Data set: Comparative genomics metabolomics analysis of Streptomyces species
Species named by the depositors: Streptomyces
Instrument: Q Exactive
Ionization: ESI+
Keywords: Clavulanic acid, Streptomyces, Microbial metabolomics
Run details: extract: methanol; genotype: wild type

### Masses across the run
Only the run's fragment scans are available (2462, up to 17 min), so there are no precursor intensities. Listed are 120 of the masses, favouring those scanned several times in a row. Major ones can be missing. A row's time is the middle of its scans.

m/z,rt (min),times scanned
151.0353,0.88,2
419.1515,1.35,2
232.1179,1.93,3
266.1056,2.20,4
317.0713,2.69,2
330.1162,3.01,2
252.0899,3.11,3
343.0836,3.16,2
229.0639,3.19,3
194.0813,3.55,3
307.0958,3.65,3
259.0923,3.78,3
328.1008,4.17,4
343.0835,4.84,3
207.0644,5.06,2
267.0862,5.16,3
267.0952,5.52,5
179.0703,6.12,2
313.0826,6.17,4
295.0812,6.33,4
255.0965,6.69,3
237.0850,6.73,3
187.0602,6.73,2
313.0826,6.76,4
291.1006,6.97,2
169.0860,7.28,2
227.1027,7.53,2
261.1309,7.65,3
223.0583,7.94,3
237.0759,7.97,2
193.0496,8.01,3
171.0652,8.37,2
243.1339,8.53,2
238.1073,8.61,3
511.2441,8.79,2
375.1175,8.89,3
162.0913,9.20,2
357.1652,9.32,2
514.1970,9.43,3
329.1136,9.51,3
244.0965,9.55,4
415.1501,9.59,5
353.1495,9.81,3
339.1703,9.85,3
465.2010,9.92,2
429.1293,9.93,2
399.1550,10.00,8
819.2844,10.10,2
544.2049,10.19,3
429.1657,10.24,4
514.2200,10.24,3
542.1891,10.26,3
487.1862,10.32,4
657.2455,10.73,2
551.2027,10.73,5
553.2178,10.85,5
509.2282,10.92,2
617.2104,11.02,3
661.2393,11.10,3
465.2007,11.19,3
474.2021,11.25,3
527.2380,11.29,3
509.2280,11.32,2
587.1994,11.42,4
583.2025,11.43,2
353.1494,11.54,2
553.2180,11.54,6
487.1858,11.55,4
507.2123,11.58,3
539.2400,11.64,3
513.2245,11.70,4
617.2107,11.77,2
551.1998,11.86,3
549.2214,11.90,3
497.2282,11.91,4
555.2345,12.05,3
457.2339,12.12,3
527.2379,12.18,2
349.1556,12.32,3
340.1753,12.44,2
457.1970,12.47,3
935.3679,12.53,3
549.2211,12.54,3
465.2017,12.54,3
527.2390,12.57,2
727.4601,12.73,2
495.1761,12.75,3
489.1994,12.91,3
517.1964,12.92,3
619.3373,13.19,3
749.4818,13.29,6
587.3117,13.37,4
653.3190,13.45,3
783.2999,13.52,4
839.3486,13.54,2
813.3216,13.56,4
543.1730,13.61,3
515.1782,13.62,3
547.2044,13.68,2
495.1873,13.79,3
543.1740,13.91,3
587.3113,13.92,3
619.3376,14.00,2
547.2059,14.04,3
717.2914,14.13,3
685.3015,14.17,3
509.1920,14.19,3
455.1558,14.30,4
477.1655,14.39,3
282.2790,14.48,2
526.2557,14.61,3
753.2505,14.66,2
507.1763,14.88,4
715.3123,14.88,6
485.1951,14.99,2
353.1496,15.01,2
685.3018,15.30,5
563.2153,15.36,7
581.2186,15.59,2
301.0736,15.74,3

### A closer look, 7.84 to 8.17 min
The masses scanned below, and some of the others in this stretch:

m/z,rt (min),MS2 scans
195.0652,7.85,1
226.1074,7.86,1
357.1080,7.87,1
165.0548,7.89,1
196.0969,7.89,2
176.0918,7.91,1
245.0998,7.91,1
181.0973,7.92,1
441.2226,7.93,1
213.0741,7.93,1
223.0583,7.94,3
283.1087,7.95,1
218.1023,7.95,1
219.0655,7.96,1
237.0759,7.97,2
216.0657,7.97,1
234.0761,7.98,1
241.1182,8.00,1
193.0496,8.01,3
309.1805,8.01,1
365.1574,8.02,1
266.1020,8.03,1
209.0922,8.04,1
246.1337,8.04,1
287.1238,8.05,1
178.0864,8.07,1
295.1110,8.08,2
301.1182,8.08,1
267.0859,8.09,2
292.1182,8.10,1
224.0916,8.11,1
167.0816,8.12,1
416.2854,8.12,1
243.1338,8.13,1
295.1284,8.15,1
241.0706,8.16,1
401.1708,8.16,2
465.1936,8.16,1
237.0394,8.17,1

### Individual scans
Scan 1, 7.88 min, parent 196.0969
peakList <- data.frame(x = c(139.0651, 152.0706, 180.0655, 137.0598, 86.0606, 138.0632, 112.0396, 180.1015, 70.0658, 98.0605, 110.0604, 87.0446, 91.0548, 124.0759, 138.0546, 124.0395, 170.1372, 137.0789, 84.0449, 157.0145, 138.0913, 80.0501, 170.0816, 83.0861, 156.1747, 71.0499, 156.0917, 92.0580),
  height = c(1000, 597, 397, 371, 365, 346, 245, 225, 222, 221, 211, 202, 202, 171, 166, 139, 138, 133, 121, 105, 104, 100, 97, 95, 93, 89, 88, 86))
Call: The ion is C10H14NO3+.
Ranked candidates for C10H13NO3 [M+H]+: 0.24 N-Acetyldopamine, CC(=O)NCCc1ccc(O)c(O)c1; 0.76 none of these
Fragment ions: 70.0658 C4H8N+; 71.0499 C4H7O+; 80.0501 C5H6N+; 83.0861 C6H11+; 84.0449 C4H6NO+; 86.0606 C4H8NO+; 87.0446 C4H7O2+; 91.0548 C7H7+; 98.0605 C5H8NO+; 110.0604 C6H8NO+; 112.0396 C5H6NO2+; 124.0395 C6H6NO2+; 124.0759 C7H10NO+; 137.0598 C8H9O2+; 138.0546 C7H8NO2+; 138.0913 C8H12NO+; 152.0706 C8H10NO2+; 170.0816 C8H12NO3+; 180.0655 C9H10NO3+

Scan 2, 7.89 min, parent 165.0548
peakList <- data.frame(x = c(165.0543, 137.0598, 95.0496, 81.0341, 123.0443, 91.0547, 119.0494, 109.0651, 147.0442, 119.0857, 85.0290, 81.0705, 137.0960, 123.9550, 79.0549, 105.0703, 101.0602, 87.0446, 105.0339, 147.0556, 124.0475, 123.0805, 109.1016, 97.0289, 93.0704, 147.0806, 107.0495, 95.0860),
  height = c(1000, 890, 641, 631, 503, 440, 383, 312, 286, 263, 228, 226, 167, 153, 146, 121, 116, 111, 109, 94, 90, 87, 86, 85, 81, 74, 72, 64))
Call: The ion is C9H9O3+.
Fragment ions: 79.0549 C6H7+; 81.0341 C5H5O+; 81.0705 C6H9+; 85.0290 C4H5O2+; 91.0547 C7H7+; 93.0704 C7H9+; 95.0496 C6H7O+; 97.0289 C5H5O2+; 105.0339 C7H5O+; 107.0495 C7H7O+; 109.0651 C7H9O+; 119.0494 C8H7O+; 123.0443 C7H7O2+; 137.0598 C8H9O2+; 147.0442 C9H7O2+; 165.0543 precursor

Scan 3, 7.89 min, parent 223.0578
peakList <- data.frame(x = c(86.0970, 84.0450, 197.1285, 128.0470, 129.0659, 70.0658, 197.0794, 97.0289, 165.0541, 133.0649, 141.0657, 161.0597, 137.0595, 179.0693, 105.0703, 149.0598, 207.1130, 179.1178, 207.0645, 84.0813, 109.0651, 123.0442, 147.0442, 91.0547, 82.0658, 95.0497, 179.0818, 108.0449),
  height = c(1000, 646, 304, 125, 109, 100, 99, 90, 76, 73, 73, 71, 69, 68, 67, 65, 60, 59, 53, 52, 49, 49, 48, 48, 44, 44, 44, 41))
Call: Fragments with one fitting formula: 129.0659 C5H9N2O2+, 97.0289 C5H5O2+, 84.0450 C4H6NO+.

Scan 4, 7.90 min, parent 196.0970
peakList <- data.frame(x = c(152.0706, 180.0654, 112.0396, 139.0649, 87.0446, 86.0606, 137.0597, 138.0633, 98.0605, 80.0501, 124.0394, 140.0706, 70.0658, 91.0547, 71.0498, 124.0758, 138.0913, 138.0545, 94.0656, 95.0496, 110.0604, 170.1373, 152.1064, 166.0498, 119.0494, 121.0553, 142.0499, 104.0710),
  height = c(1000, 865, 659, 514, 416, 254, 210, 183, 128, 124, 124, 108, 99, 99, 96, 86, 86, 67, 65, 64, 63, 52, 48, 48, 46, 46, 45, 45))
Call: The ion is C10H14NO3+.
Ranked candidates for C10H13NO3 [M+H]+: 0.24 N-Acetyldopamine, CC(=O)NCCc1ccc(O)c(O)c1; 0.76 none of these
Fragment ions: 70.0658 C4H8N+; 71.0498 C4H7O+; 80.0501 C5H6N+; 86.0606 C4H8NO+; 87.0446 C4H7O2+; 91.0547 C7H7+; 94.0656 C6H8N+; 95.0496 C6H7O+; 98.0605 C5H8NO+; 104.0710 C4H10NO2+; 110.0604 C6H8NO+; 112.0396 C5H6NO2+; 119.0494 C8H7O+; 124.0394 C6H6NO2+; 124.0758 C7H10NO+; 137.0597 C8H9O2+; 138.0545 C7H8NO2+; 138.0913 C8H12NO+; 142.0499 C6H8NO3+; 152.0706 C8H10NO2+; 152.1064 C9H14NO+; 166.0498 C8H8NO3+; 180.0654 C9H10NO3+

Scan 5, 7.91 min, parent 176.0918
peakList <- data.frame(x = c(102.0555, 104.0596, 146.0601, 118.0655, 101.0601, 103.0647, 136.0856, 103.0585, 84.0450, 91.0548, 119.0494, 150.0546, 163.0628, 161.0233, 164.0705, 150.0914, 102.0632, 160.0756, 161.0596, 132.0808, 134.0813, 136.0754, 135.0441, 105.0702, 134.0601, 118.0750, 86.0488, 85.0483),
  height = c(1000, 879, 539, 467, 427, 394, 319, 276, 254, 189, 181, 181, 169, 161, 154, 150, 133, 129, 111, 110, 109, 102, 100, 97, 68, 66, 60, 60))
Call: Ion C7H14NO4+, likely [M+H]+ of C7H13NO4; structure open. Much of the strong signal is not assigned to this ion.

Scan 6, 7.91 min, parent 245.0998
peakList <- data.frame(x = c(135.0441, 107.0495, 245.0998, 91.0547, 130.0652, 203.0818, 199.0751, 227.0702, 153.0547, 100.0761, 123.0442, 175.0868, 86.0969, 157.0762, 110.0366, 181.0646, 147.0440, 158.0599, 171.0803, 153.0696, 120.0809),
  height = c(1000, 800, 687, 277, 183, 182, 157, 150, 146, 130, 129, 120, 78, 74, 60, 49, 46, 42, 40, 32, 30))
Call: Fragments with one fitting formula: 107.0495 C7H7O+, 100.0761 C5H10NO+, 91.0547 C7H7+, 86.0969 C5H12N+.

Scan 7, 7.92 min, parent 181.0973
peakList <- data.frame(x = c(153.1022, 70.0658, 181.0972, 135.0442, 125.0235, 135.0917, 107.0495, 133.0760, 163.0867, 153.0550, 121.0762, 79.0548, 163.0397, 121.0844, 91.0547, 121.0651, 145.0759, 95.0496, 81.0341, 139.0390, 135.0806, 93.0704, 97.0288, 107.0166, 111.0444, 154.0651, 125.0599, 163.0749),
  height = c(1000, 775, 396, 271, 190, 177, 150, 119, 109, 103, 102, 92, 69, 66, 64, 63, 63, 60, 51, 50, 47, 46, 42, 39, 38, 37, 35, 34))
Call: The ion is C9H13N2O2+.
Fragment ions: 70.0658 C4H8N+; 79.0548 C6H7+; 81.0341 C5H5O+; 91.0547 C7H7+; 93.0704 C7H9+; 95.0496 C6H7O+; 97.0288 C5H5O2+; 107.0495 C7H7O+; 121.0651 C8H9O+; 121.0762 C7H9N2+; 133.0760 C8H9N2+; 135.0442 C8H7O2+; 135.0917 C8H11N2+; 145.0759 C9H9N2+; 153.1022 C8H13N2O+; 163.0867 C9H11N2O+; 181.0972 precursor

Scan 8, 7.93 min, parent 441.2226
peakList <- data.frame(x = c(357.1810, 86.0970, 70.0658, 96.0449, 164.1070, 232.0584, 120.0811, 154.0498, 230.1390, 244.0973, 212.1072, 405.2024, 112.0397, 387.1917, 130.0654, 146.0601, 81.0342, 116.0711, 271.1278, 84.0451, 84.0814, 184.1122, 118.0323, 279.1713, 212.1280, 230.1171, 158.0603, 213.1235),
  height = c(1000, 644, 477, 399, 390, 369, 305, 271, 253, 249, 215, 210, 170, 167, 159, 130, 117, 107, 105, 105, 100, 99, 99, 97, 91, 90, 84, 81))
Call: Mass differences fit 2 H2O to 405.2024, 3 H2O to 387.1917. Fragments with one fitting formula: 164.1070 C10H14NO+, 154.0498 C7H8NO3+, 130.0654 C9H8N+, 120.0811 C8H10N+, 116.0711 C5H10NO2+, 112.0397 C5H6NO2+, 96.0449 C5H6NO+, 86.0970 C5H12N+, 84.0814 C5H10N+.

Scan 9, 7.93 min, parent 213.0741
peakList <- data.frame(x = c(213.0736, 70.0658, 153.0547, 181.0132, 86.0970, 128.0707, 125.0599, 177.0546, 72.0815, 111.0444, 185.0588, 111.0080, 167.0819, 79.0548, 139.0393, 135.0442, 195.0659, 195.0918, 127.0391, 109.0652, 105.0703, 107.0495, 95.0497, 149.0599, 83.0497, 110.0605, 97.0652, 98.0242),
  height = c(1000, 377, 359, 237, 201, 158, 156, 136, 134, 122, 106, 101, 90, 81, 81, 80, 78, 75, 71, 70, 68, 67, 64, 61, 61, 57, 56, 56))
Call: Fragments with one fitting formula: 167.0819 C8H11N2O2+, 153.0547 C8H9O3+, 139.0393 C7H7O3+, 127.0391 C6H7O3+, 125.0599 C7H9O2+, 111.0080 C5H3O3+, 110.0605 C6H8NO+, 97.0652 C6H9O+, 83.0497 C5H7O+.

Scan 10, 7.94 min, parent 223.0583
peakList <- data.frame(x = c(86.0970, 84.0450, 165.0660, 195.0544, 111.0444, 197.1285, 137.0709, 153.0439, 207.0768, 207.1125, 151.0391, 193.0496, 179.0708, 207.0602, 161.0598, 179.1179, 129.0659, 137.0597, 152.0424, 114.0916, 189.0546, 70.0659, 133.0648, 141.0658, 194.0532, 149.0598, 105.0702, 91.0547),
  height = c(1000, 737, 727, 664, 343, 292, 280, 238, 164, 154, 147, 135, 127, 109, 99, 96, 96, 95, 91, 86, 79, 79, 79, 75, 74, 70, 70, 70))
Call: Fragments with one fitting formula: 141.0658 C6H9N2O2+, 133.0648 C9H9O+, 129.0659 C5H9N2O2+, 111.0444 C6H7O2+, 91.0547 C7H7+, 84.0450 C4H6NO+.

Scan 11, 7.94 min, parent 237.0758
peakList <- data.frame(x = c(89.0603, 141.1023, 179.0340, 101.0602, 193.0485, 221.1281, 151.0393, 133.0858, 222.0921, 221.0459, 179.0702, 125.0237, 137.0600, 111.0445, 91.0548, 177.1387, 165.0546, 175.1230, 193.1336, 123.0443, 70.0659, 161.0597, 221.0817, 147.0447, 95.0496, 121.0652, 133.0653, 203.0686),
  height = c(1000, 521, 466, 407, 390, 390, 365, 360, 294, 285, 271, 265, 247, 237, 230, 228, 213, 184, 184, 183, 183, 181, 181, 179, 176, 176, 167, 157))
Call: Fragments with one fitting formula: 137.0600 C8H9O2+, 125.0237 C6H5O3+, 123.0443 C7H7O2+, 121.0652 C8H9O+, 111.0445 C6H7O2+, 101.0602 C5H9O2+, 95.0496 C6H7O+, 91.0548 C7H7+, 89.0603 C4H9O2+.

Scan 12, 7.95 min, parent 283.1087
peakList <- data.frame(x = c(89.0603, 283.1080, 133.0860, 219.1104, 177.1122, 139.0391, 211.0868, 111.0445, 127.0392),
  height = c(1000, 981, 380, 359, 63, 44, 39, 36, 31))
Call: Ion C16H15N2O3+, likely [M+H]+ of C16H14N2O3; structure open. A better scan would help confirm this.
Fragment ions: 139.0391 C7H7O3+; 283.1080 precursor

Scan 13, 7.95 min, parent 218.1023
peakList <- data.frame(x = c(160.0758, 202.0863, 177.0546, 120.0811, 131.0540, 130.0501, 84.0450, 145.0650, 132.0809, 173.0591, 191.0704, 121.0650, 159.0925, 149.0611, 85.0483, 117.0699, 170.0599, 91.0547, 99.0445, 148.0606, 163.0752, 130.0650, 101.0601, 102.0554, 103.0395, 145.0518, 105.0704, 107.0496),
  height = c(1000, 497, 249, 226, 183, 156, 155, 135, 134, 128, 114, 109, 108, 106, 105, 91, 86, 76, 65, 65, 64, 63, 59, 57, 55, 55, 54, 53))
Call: Best ion formula, uncertain: C9H16NO5+. Another ion of the same compound would help confirm this. Much of the strong signal is not assigned to this ion.

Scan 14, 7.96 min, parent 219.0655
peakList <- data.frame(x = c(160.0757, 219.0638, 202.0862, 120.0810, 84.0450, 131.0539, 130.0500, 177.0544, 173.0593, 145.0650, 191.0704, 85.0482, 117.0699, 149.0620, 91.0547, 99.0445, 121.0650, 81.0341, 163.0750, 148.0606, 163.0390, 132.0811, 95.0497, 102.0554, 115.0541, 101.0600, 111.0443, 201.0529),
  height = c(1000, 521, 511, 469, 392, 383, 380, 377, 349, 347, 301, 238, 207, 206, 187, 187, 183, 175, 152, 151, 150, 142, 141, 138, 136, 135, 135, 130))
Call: Mass differences fit CO to 191.0704, C2H2O to 177.0544, CH2O2 to 173.0593, C2H2O3 to 145.0650. Fragments with one fitting formula: 121.0650 C8H9O+, 117.0699 C9H9+, 115.0541 C9H7+, 111.0443 C6H7O2+, 102.0554 C4H8NO2+, 99.0445 C5H7O2+, 95.0497 C6H7O+, 91.0547 C7H7+, 84.0450 C4H6NO+, 81.0341 C5H5O+.

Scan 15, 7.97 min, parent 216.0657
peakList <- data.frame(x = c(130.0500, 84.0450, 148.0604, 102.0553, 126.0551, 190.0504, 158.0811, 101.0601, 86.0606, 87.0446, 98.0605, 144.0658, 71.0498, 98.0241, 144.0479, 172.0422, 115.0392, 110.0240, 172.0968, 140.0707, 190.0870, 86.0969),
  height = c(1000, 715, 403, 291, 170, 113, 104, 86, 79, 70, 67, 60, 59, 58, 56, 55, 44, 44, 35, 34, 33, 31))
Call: Best ion formula, uncertain: C12H10NO3+. Another ion of the same compound would help confirm this.

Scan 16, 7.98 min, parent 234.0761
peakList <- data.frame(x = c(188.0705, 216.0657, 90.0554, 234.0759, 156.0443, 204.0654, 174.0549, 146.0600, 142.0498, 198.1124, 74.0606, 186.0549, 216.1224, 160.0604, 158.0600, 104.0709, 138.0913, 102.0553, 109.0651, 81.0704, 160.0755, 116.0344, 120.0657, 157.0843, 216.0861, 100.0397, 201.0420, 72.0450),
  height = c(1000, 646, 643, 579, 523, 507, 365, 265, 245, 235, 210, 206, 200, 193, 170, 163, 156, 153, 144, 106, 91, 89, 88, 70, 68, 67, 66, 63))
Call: The ion is C12H12NO4+.
Fragment ions: 72.0450 C3H6NO+; 81.0704 C6H9+; 100.0397 C4H6NO2+; 102.0553 C4H8NO2+; 109.0651 C7H9O+; 116.0344 C4H6NO3+; 142.0498 C6H8NO3+; 146.0600 C9H8NO+; 156.0443 C10H6NO+; 158.0600 C10H8NO+; 160.0755 C10H10NO+; 174.0549 C10H8NO2+; 186.0549 C11H8NO2+; 188.0705 C11H10NO2+; 204.0654 C11H10NO3+; 216.0657 C12H10NO3+; 234.0759 precursor

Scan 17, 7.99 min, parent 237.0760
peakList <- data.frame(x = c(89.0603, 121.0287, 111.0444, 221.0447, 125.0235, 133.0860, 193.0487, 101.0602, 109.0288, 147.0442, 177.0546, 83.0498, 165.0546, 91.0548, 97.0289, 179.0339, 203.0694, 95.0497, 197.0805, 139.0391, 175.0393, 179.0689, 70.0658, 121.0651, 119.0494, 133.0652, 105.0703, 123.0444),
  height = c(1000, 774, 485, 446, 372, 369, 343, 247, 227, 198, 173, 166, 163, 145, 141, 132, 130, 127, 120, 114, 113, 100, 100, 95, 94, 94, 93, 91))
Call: Ion C12H13O5+, likely [M+H]+ of C12H12O5; structure open.
Fragment ions: 83.0498 C5H7O+; 89.0603 C4H9O2+; 91.0548 C7H7+; 95.0497 C6H7O+; 97.0289 C5H5O2+; 101.0602 C5H9O2+; 105.0703 C8H9+; 109.0288 C6H5O2+; 111.0444 C6H7O2+; 119.0494 C8H7O+; 121.0287 C7H5O2+; 121.0651 C8H9O+; 123.0444 C7H7O2+; 125.0235 C6H5O3+; 133.0652 C9H9O+; 139.0391 C7H7O3+; 147.0442 C9H7O2+; 165.0546 C9H9O3+; 175.0393 C10H7O3+; 177.0546 C10H9O3+; 179.0339 C9H7O4+; 221.0447 C11H9O5+

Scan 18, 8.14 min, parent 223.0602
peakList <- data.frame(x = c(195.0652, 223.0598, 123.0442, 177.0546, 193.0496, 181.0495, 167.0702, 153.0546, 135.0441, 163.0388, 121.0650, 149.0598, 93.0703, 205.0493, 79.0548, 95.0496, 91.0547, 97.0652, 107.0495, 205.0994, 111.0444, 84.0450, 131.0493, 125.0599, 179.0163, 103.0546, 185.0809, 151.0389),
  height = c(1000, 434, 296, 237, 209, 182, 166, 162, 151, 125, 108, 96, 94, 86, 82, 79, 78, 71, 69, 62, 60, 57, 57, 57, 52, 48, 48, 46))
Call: The ion is C11H11O5+.
Fragment ions: 79.0548 C6H7+; 91.0547 C7H7+; 93.0703 C7H9+; 95.0496 C6H7O+; 103.0546 C8H7+; 107.0495 C7H7O+; 111.0444 C6H7O2+; 121.0650 C8H9O+; 123.0442 C7H7O2+; 125.0599 C7H9O2+; 131.0493 C9H7O+; 135.0441 C8H7O2+; 149.0598 C9H9O2+; 151.0389 C8H7O3+; 153.0546 C8H9O3+; 163.0388 C9H7O3+; 167.0702 C9H11O3+; 177.0546 C10H9O3+; 181.0495 C9H9O4+; 193.0496 C10H9O4+; 195.0652 C10H11O4+; 205.0493 C11H9O4+; 223.0598 precursor

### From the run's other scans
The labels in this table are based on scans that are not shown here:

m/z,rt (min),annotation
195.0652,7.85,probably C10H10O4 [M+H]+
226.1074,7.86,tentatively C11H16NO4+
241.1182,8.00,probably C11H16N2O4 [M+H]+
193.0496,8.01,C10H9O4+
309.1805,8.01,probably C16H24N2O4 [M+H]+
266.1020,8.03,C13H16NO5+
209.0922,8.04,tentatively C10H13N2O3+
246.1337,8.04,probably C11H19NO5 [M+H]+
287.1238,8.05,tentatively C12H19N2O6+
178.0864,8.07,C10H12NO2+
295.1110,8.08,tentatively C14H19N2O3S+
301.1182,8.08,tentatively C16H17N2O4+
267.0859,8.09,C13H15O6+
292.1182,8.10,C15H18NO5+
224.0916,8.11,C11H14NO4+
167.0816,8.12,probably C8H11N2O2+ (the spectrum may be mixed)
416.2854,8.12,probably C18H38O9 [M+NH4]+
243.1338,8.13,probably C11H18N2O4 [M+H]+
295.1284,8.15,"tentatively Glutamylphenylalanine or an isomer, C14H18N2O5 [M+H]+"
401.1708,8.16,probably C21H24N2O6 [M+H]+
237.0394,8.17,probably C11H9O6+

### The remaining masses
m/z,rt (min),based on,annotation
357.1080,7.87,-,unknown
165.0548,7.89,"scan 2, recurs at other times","C9H9O3+ (perhaps background, or a peak's tail)"
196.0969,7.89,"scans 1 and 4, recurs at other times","C10H14NO3+ (perhaps background, or a peak's tail)"
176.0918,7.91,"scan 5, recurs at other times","probably C7H13NO4 [M+H]+ (the spectrum may be mixed) (perhaps background, or a peak's tail)"
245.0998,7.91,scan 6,unknown
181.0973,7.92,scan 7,C9H13N2O2+
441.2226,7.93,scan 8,unknown
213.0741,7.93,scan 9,unknown
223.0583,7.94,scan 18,C11H11O5+
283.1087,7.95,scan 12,probably C16H14N2O3 [M+H]+
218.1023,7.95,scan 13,tentatively C9H16NO5+ (the spectrum may be mixed)
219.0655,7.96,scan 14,unknown
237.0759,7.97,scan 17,probably C12H12O5 [M+H]+
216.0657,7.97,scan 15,tentatively C12H10NO3+
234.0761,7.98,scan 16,C12H12NO4+
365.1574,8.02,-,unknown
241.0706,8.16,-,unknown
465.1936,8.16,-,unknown